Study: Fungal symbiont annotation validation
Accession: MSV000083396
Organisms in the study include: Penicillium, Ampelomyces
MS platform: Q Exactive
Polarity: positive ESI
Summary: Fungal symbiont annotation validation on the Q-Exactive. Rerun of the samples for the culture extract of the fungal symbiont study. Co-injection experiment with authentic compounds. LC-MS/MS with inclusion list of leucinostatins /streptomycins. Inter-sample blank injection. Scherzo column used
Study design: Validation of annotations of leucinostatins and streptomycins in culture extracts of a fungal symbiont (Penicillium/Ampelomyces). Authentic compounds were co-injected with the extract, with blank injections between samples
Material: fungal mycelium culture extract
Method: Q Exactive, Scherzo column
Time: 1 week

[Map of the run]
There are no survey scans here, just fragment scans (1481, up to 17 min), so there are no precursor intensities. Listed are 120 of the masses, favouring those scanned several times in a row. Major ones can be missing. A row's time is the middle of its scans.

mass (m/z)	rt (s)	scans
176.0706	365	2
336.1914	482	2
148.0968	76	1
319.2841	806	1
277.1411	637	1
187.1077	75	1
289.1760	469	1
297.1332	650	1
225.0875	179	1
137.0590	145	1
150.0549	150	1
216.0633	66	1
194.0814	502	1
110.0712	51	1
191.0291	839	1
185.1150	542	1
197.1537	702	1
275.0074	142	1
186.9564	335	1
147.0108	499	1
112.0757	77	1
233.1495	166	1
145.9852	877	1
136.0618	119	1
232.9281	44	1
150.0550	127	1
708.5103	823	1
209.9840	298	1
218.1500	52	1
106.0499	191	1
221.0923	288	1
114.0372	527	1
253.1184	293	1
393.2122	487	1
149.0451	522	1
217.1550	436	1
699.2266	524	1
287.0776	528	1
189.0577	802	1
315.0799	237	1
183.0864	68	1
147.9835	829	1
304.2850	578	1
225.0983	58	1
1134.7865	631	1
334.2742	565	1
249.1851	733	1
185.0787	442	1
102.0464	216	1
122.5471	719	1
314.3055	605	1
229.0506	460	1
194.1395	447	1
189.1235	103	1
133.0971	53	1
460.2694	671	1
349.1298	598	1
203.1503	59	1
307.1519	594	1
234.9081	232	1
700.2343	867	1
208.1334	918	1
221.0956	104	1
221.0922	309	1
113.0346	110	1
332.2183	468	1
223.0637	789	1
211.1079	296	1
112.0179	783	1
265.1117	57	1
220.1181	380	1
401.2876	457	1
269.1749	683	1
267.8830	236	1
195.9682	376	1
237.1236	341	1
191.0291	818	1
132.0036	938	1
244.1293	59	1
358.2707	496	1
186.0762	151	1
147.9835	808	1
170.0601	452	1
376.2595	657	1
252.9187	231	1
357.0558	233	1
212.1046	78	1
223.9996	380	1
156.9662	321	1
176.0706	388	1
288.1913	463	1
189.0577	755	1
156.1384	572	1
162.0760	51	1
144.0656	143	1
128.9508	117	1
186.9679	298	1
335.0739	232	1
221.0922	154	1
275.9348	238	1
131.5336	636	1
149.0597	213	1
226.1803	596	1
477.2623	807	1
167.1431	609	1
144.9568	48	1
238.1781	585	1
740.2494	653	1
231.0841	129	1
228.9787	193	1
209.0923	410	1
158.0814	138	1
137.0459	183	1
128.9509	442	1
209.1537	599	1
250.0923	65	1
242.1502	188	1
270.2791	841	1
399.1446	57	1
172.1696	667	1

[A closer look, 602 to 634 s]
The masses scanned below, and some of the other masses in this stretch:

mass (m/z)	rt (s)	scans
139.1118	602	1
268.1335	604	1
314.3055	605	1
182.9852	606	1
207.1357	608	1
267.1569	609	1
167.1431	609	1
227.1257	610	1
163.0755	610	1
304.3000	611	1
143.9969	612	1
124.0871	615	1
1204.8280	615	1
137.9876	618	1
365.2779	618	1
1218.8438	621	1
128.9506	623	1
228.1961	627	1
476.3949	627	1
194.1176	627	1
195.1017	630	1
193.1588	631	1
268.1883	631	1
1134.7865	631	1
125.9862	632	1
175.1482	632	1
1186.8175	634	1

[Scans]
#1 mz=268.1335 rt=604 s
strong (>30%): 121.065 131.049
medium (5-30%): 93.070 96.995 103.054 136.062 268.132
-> Ion formula C17H18NO2+; adduct and structure open. Estimated probability 1.00.
Peak assignments: 268.132 C17H18NO2+ (precursor) | 131.049 C9H7O+ | 121.065 C8H9O+ | 103.054 C8H7+ | 93.070 C7H9+

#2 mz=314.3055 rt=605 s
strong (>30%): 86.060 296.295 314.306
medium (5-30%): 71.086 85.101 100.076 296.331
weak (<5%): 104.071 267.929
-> Ion C19H40NO2+, likely [M+H]+ of C19H39NO2; structure open. Estimated probability 0.87.
Peak assignments: 314.306 C19H40NO2+ (precursor) | 296.295 C19H38NO+ | 100.076 C5H10NO+ | 86.060 C4H8NO+ | 85.101 C6H13+ | 71.086 C5H11+

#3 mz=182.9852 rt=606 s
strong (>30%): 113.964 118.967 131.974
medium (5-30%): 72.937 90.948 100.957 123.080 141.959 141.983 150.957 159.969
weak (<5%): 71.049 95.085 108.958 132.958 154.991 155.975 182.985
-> Likely inorganic or metal-containing ion. Estimated probability 0.80.

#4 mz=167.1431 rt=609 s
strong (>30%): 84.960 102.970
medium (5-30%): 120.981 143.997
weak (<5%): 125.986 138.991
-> Best ion formula, uncertain: C11H19O+. This spectrum alone may not be enough to confirm it. Much of the strong signal is not assigned to this ion.

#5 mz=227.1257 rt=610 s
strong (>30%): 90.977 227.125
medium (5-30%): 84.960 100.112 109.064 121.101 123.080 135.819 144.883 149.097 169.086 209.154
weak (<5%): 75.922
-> Formula: undetermined. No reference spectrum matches.

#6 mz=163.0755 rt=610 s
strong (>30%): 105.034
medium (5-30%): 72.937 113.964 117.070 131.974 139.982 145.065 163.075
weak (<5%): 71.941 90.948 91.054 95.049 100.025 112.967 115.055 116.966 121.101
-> Ion formula C10H11O2+; adduct and structure open. Estimated probability 1.00.
Ranked candidates for C10H10O2 [M+H]+: Allyl benzoate, C=CCOC(=O)c1ccccc1, p=0.48 | Benzoylacetone, CC(=O)CC(=O)c1ccccc1, p=0.17 | something else, p=0.35
Peak assignments: 163.075 C10H11O2+ (precursor) | 145.065 C10H9O+ | 117.070 C9H9+ | 105.034 C7H5O+ | 95.049 C6H7O+

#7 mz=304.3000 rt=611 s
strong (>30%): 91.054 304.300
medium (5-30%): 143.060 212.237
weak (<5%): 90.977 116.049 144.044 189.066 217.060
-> Benzododecinium, CCCCCCCCCCCC[N+](C)(C)Cc1ccccc1 or a close isomer (C21H38N, [M]+). Estimated probability 0.96. Likely class: Benzene and substituted derivatives.
Peak assignments: 304.300 C21H38N+ (precursor) | 212.237 C14H30N+ | 91.054 C7H7+

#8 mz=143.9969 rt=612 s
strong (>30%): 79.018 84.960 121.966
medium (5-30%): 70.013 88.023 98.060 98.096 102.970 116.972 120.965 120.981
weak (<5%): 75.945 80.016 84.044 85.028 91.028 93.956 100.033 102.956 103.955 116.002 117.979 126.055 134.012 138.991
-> Fragments with one fitting formula: 79.018 C5H3O+. Formula: undetermined. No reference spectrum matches.

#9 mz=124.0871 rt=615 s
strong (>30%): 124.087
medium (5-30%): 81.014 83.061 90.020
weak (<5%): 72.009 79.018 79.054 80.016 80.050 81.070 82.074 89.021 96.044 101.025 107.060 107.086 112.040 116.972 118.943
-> Ion formula C6H10N3+; adduct and structure open.

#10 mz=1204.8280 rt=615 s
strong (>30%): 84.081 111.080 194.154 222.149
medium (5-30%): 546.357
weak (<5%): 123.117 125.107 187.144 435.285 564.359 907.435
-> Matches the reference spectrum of Leucinostatin B. Formula C61H109N11O13, ion [M+H]+, structure CCC(C)C=CC(=O)N1CC(C)CC1C(=O)NC(CC(C)CC(O)CC(=O)CC)C(=O)NC(C(=O)NC(C)(C)C(=O)NC(CC(C)C)C(=O)NC(CC(C)C)C(=O)NC(C)(C)C(=O)NC(C)(C)C(=O)NCCC(=O)NC(C)CNC)C(O)C(C)C. A positional isomer or stereoisomer could give the same spectrum.
Peak assignments: 222.149 C13H20NO2+ | 194.154 C12H20NO+ | 187.144 C9H19N2O2+ | 125.107 C7H13N2+ | 123.117 C9H15+ | 111.080 C7H11O+ | 84.081 C5H10N+

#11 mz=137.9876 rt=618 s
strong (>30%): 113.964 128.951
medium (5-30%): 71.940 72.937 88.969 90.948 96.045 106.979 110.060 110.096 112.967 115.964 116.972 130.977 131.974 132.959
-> Likely inorganic or metal-containing ion. Estimated probability 0.80.

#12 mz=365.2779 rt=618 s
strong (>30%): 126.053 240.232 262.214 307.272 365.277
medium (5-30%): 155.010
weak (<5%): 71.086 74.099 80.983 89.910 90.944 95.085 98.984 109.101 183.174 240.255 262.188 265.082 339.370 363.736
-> Lauramidopropyl betaine, CCCCCCCCCCCC(=O)NCCC[N+](C)(C)CC(=O)[O-] or a close isomer (C19H38N2O3, [M+Na]+). Estimated probability 0.92.
Peak assignments: 365.277 C19H38N2NaO3+ (precursor) | 307.272 C17H36N2NaO+ | 262.214 C15H29NNaO+ | 240.232 C15H30NO+ | 183.174 C12H23O+ | 126.053 C4H9NNaO2+ | 109.101 C8H13+ | 95.085 C7H11+ | 71.086 C5H11+

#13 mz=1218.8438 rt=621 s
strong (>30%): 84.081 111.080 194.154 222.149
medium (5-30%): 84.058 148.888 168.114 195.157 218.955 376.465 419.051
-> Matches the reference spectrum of Leucinostatin A. Formula C62H111N11O13, ion [M+H]+, structure CCC(=O)CC(O)CC(C)CC(NC(=O)C1CC(C)CN1C(=O)C=CC(C)CC)C(=O)NC(C(=O)NC(C)(C)C(=O)NC(CC(C)C)C(=O)NC(CC(C)C)C(=O)NC(C)(C)C(=O)NC(C)(C)C(=O)NCCC(=O)NC(C)CN(C)C)C(O)C(C)C. Regioisomers cannot be ruled out by MS2.
Peak assignments: 222.149 C13H20NO2+ | 194.154 C12H20NO+ | 111.080 C7H11O+ | 84.081 C5H10N+

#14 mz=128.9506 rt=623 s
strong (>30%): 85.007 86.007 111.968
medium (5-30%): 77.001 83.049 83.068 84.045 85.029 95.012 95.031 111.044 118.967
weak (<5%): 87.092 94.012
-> Formula: undetermined. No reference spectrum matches.

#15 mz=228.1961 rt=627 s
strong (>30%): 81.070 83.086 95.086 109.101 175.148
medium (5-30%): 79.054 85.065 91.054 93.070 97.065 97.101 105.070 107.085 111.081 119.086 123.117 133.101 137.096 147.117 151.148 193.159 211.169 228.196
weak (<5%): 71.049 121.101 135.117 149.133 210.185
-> Ion formula C13H26NO2+; adduct and structure open. Estimated probability 1.00.
Peak assignments: 228.196 C13H26NO2+ (precursor) | 211.169 C13H23O2+ | 210.185 C13H24NO+ | 193.159 C13H21O+ | 175.148 C13H19+ | 151.148 C11H19+ | 149.133 C11H17+ | 147.117 C11H15+ | 135.117 C10H15+ | 133.101 C10H13+ | 123.117 C9H15+ | 119.086 C9H11+ | 111.081 C7H11O+ | 109.101 C8H13+ | 107.085 C8H11+ | 105.070 C8H9+ | 97.101 C7H13+ | 97.065 C6H9O+ | 95.086 C7H11+ | 93.070 C7H9+ | 91.054 C7H7+ | 85.065 C5H9O+ | 83.086 C6H11+ | 81.070 C6H9+ | 79.054 C6H7+ | 71.049 C4H7O+

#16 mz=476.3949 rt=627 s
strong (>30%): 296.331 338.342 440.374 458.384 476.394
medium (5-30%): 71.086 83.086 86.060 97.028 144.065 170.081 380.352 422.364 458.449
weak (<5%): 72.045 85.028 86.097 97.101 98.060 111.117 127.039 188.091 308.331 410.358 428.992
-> Ion C26H54NO6+, likely [M+H]+ of C26H53NO6; structure open. Estimated probability 0.98.
Ranked candidates for C26H53NO6 [M+H]+: CCCCCCCCCCCCCCCCCC(O)C(C)NC(C=O)C(O)C(O)C(O)CO (in silico), p=0.10 | CCCCCCCCCCCCCCCCCCC(O)CNC(C=O)C(O)C(O)C(O)CO (in silico), p=0.04 | something else, p=0.86
Peak assignments: 476.394 C26H54NO6+ (precursor) | 458.384 C26H52NO5+ | 440.374 C26H50NO4+ | 422.364 C26H48NO3+ | 380.352 C24H46NO2+ | 338.342 C22H44NO+ | 308.331 C21H42N+ | 296.331 C20H42N+ | 188.091 C8H14NO4+ | 170.081 C8H12NO3+ | 144.065 C6H10NO3+ | 127.039 C6H7O3+ | 98.060 C5H8NO+ | 97.101 C7H13+ | 97.028 C5H5O2+ | 86.060 C4H8NO+ | 83.086 C6H11+ | 71.086 C5H11+

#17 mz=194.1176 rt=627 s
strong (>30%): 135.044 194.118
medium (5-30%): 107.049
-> Ion formula C11H16NO2+; adduct and structure open. Estimated probability 0.99.
Peak assignments: 194.118 C11H16NO2+ (precursor) | 135.044 C8H7O2+ | 107.049 C7H7O+

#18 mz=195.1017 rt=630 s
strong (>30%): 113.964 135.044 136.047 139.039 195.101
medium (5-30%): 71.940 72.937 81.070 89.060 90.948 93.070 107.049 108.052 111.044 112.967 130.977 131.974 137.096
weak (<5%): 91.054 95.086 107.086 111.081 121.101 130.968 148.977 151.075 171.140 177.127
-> Best ion formula, uncertain: C11H15O3+. This spectrum alone may not be enough to confirm it.

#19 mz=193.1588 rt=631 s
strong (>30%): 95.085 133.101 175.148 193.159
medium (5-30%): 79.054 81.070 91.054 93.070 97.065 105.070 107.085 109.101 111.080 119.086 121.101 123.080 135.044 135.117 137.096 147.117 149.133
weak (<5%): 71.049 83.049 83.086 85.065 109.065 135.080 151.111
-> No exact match. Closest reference: 12-Hydroxy lauric acid, O=C(O)CCCCCCCCCCCO ([M+H-2H2O]+ 181.1587), shifted by +12.0000 (+C). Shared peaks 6, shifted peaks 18. That gives C13H21O+. The scaffold is a hypothesis.
Peak assignments: 193.159 C13H21O+ (precursor) | 175.148 C13H19+ | 151.111 C10H15O+ | 149.133 C11H17+ | 147.117 C11H15+ | 137.096 C9H13O+ | 135.117 C10H15+ | 133.101 C10H13+ | 123.080 C8H11O+ | 121.101 C9H13+ | 119.086 C9H11+ | 111.080 C7H11O+ | 109.101 C8H13+ | 109.065 C7H9O+ | 107.085 C8H11+ | 105.070 C8H9+ | 97.065 C6H9O+ | 95.085 C7H11+ | 93.070 C7H9+ | 91.054 C7H7+ | 85.065 C5H9O+ | 83.086 C6H11+ | 83.049 C5H7O+ | 81.070 C6H9+ | 79.054 C6H7+ | 71.049 C4H7O+

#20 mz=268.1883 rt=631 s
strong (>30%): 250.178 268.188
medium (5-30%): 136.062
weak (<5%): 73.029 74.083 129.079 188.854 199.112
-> Precursor loses H2O to 250.178. Fragments with one fitting formula: 136.062 C5H6N5+. Commonly read as 136.062 (protonated adenine), though other structures fit. Formula candidates: C13H27NNaO3+, score 0.16. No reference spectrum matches.

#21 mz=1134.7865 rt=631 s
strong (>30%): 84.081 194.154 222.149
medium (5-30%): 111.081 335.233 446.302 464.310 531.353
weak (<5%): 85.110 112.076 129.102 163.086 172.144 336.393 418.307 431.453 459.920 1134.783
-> [M+H]+ of C57H103N11O12; a weak lead is CCC(C)C=CC(=O)N1CC(C)CC1C(=O)NC(CC(C)C)C(=O)NC(C(=O)NC(C)(C)C(=O)NC(CC(C)C)C(=O)NC(CC(C)C)C(=O)NC(C)(C)C(=O)NC(C)(C)C(=O)NCCC(=O)NC(C)CCCON)C(O)C(C)C or something close to it. Estimated probability 0.51.
Ranked candidates for C57H103N11O12 [M+H]+: CCC(C)C=CC(=O)N1CC(C)CC1C(=O)NC(CC(C)C)C(=O)NC(C(=O)NC(C)(C)C(=O)NC(CC(C)C)C(=O)NC(CC(C)C)C(=O)NC(C)(C)C(=O)NC(C)(C)C(=O)NCCC(=O)NC(C)CCCON)C(O)C(C)C, p=0.26 | CCC(C)C=CC(=O)N1CC(C)CC1C(=O)NC(CC(C)C)C(=O)NC(C(=O)NC(C)(C)C(=O)NC(CC(C)C)C(=O)NC(CC(C)C)C(=O)NC(C)(C)C(=O)NC(C)(C)C(=O)NCCC(=O)NC(C)C[N+](C)(C)[O-])C(O)C(C)C, p=0.23 | CCC(C)C=CC(=O)N1CC(C)CC1C(=O)NC(CC(C)C)C(=O)NC(C(=O)NC(C)(C)C(=O)NC(CC(C)C)C(=O)NC(CC(C)C)C(=O)NC(C)(C)C(=O)NC(C)(C)C(=O)NCCC(=O)N(O)C(C)CN(C)C)C(O)C(C)C, p=0.03 | CCC(C)C=CC(=O)N1CC(C)CC1C(=O)NC(CC(C)CO)C(=O)NC(C(=O)NC(C)(C)C(=O)NC(CC(C)C)C(=O)NC(CC(C)C)C(=O)NC(C)(C)C(=O)NC(C)(C)C(=O)NCCC(=O)NC(C)CN(C)C)C(O)C(C)C (in silico), p=0.03 | something else, p=0.45
Peak assignments: 1134.783 C57H104N11O12+ (precursor) | 464.310 C21H38N9O3+ | 418.307 C24H40N3O3+ | 335.233 C19H31N2O3+ | 222.149 C13H20NO2+ | 194.154 C12H20NO+ | 111.081 C7H11O+ | 84.081 C5H10N+

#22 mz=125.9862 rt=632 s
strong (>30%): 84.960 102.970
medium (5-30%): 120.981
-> Reads as calcium adduct ion (CaC3H4NO2+). Estimated probability 0.65.

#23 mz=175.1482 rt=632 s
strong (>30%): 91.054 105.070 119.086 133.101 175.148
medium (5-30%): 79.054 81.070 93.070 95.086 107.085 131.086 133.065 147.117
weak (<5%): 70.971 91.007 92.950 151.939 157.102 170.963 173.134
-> Ion formula C13H19+; adduct and structure open. Estimated probability 1.00.
Peak assignments: 175.148 C13H19+ (precursor) | 147.117 C11H15+ | 133.101 C10H13+ | 131.086 C10H11+ | 119.086 C9H11+ | 107.085 C8H11+ | 105.070 C8H9+ | 95.086 C7H11+ | 93.070 C7H9+ | 91.054 C7H7+ | 81.070 C6H9+ | 79.054 C6H7+

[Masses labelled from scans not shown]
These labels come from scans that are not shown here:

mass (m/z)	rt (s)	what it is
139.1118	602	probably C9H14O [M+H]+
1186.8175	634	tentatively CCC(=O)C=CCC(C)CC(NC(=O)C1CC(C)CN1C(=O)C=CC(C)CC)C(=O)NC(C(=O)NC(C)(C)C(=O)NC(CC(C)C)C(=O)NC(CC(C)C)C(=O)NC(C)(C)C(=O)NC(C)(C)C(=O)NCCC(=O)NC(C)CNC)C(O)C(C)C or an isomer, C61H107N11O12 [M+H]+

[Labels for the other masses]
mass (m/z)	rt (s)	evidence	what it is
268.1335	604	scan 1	C17H18NO2+
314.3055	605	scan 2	probably C19H39NO2 [M+H]+
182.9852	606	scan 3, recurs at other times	probably an inorganic or metal-containing ion (perhaps background, or a peak's tail)
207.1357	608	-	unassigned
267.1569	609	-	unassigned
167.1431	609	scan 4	tentatively C11H19O+ (the spectrum may be mixed)
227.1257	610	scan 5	unassigned
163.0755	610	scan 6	C10H11O2+
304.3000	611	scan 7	Benzododecinium or an isomer, C21H38N [M]+, usually a lab contaminant
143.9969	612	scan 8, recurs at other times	unassigned (perhaps background, or a peak's tail)
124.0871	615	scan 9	probably C6H10N3+
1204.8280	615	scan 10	putatively Leucinostatin B or an isomer, C61H109N11O13 [M+H]+
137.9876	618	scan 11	probably an inorganic or metal-containing ion
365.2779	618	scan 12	Lauramidopropyl betaine or an isomer, C19H38N2O3 [M+Na]+, usually a lab contaminant
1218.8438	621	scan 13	putatively Leucinostatin A or an isomer, C62H111N11O13 [M+H]+
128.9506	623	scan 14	unassigned
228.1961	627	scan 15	C13H26NO2+
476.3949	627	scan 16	probably C26H53NO6 [M+H]+
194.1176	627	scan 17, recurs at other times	C11H16NO2+ (perhaps background, or a peak's tail)
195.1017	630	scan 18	tentatively C11H15O3+
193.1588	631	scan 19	C13H21O+
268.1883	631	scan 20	unassigned
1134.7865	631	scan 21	tentatively CCC(C)C=CC(=O)N1CC(C)CC1C(=O)NC(CC(C)C)C(=O)NC(C(=O)NC(C)(C)C(=O)NC(CC(C)C)C(=O)NC(CC(C)C)C(=O)NC(C)(C)C(=O)NC(C)(C)C(=O)NCCC(=O)NC(C)CCCON)C(O)C(C)C or an isomer, C57H103N11O12 [M+H]+
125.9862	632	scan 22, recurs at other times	probably a calcium adduct ion (perhaps background, or a peak's tail)
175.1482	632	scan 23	C13H19+